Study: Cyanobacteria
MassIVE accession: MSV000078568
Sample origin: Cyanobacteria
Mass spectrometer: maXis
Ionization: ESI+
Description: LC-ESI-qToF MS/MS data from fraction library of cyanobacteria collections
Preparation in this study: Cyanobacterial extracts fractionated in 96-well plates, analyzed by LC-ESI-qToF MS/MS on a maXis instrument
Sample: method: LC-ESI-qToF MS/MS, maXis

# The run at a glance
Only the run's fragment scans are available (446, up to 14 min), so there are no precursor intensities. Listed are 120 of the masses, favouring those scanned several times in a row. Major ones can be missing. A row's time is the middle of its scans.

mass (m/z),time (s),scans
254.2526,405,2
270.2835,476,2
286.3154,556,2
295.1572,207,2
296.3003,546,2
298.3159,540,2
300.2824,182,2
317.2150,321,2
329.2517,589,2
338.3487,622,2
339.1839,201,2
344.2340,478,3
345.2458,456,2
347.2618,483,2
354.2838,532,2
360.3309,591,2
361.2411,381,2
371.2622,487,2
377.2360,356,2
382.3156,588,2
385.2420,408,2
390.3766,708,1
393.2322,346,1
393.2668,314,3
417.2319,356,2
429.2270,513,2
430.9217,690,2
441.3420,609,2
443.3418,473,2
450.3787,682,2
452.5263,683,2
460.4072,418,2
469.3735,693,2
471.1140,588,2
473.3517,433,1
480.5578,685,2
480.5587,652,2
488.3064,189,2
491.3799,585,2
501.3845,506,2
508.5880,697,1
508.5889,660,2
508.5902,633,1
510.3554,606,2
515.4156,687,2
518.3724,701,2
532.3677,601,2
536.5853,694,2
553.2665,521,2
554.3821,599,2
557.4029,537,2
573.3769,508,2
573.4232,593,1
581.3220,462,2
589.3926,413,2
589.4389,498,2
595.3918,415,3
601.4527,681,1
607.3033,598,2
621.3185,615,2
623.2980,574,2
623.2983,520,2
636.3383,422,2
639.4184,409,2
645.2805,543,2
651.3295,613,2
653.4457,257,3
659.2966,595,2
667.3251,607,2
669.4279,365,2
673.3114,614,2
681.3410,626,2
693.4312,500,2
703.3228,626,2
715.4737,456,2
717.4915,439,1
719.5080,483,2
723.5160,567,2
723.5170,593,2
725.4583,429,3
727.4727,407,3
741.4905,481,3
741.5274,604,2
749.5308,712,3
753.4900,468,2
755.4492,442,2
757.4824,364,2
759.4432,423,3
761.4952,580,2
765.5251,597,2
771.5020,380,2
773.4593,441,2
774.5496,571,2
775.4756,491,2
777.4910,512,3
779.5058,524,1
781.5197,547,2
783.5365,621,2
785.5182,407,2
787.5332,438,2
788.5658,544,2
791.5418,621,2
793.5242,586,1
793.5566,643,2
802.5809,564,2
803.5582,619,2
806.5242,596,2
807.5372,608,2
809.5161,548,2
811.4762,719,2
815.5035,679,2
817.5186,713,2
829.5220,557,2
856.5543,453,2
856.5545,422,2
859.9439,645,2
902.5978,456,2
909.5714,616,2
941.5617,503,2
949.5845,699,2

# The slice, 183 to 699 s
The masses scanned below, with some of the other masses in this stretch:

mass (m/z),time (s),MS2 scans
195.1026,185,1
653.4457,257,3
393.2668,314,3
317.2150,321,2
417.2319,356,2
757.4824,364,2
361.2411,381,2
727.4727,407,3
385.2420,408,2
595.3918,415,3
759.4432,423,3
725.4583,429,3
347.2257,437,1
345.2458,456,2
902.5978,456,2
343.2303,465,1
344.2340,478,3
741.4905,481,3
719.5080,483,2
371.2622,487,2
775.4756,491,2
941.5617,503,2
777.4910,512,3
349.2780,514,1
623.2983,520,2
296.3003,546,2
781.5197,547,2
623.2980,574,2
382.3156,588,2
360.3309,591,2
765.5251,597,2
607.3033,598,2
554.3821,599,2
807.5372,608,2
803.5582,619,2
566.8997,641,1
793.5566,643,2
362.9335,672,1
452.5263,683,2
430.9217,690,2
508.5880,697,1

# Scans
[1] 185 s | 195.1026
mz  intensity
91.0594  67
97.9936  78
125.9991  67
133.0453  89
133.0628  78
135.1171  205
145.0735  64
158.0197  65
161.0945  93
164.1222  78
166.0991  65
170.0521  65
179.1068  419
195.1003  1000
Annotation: Best ion formula, uncertain: C11H15O3+. A better scan would help confirm this.

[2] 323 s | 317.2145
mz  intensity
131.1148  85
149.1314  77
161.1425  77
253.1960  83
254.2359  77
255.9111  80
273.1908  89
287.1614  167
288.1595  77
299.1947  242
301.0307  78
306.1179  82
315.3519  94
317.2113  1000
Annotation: Best ion formula, uncertain: C20H29O3+. A better scan would help confirm this.

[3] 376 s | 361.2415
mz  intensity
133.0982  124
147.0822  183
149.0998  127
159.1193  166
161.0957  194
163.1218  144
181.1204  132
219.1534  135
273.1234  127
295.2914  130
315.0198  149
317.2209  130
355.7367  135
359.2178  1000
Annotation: Best ion formula, uncertain: C22H33O4+. A better scan would help confirm this.

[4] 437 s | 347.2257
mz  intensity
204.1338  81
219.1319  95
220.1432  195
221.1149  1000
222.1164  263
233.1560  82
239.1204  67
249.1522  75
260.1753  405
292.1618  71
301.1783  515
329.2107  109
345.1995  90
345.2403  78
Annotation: Best ion formula, uncertain: C21H31O4+. A better scan would help confirm this. Confidence 0.69.
Peaks:
- m/z 329.2107 C21H29O3+ (H2O lost)
- m/z 301.1783 C19H25O3+ (C2H6O lost)
- m/z 233.1560 C15H21O2+ (C6H10O2 lost)
- m/z 221.1149 C13H17O3+ (C8H14O lost)

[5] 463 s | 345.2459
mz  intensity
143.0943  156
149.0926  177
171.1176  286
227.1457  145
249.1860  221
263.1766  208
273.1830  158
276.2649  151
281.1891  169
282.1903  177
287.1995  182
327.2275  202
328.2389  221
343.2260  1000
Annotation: Best ion formula, uncertain: C22H33O3+. A better scan would help confirm this.

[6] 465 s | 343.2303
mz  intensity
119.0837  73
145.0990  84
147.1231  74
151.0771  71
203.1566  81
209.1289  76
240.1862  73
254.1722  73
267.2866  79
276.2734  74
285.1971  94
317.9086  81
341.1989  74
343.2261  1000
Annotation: Best ion formula, uncertain: C22H31O3+. A better scan would help confirm this.

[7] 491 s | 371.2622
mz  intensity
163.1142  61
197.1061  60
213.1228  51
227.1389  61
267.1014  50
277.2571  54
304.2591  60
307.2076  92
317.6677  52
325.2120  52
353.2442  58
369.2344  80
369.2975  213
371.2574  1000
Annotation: Best ion formula, uncertain: C24H35O3+. A better scan would help confirm this.

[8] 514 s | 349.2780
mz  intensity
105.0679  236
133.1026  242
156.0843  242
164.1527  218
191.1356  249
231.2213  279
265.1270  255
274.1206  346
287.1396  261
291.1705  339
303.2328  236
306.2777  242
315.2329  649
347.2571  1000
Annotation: Best ion formula, uncertain: C22H37O3+. A better scan would help confirm this.

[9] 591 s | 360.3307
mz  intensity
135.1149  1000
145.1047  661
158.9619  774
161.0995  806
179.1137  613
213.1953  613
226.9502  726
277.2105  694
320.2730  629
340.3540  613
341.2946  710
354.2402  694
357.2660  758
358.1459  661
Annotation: Best ion formula, uncertain: C24H42NO+. A better scan would help confirm this.

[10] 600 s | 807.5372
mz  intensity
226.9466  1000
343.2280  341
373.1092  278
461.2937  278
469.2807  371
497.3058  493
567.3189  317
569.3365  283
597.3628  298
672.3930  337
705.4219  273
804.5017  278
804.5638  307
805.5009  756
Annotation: Best ion formula, uncertain: C44H81KO8P+. Another ion of the same compound would help confirm this.

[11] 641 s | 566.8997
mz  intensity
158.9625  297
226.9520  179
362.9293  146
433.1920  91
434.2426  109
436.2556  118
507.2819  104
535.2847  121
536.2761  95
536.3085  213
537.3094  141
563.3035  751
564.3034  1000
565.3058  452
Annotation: Likely inorganic or metal-containing ion. A better scan would help confirm this. Confidence 0.56.

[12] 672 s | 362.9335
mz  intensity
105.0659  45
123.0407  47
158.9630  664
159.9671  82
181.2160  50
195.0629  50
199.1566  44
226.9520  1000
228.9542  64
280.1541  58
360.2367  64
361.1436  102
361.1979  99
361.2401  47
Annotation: Likely inorganic or metal-containing ion. Confidence 0.80.

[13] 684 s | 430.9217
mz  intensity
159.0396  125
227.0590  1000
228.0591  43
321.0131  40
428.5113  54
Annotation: Likely inorganic or metal-containing ion. A better scan would help confirm this. Confidence 0.65.

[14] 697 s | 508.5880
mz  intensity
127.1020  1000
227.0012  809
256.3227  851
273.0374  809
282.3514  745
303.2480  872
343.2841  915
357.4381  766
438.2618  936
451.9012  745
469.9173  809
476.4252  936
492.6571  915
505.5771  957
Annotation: Best ion formula, uncertain: C35H74N+. A better scan would help confirm this.

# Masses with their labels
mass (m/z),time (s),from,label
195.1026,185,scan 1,tentatively C11H15O3+
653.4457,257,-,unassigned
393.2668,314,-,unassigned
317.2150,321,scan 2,tentatively C20H29O3+
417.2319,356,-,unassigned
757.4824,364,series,"likely an ethoxylated polymer, in a series with steps of C2H4O"
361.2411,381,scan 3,tentatively C22H33O4+
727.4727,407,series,"likely an ethoxylated polymer, in a series with steps of C2H4O"
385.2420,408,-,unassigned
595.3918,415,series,"likely an ethoxylated polymer, in a series with steps of C2H4O"
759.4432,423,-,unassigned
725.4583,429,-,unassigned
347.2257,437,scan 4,tentatively C21H31O4+
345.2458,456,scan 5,tentatively C22H33O3+
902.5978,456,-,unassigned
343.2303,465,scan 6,tentatively C22H31O3+
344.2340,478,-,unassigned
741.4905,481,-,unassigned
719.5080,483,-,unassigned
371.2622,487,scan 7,tentatively C24H35O3+
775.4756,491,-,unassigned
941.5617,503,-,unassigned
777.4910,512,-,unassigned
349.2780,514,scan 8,tentatively C22H37O3+
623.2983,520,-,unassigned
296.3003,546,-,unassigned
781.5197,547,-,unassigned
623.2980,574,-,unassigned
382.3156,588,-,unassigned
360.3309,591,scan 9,tentatively C24H42NO+
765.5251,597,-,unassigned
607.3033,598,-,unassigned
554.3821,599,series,"likely an ethoxylated polymer, in a series with steps of C2H4O"
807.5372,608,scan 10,tentatively C44H81KO8P+
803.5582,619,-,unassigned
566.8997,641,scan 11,probably an inorganic or metal-containing ion
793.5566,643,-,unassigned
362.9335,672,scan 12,probably an inorganic or metal-containing ion
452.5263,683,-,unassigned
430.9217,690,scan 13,probably an inorganic or metal-containing ion
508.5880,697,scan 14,tentatively C35H74N+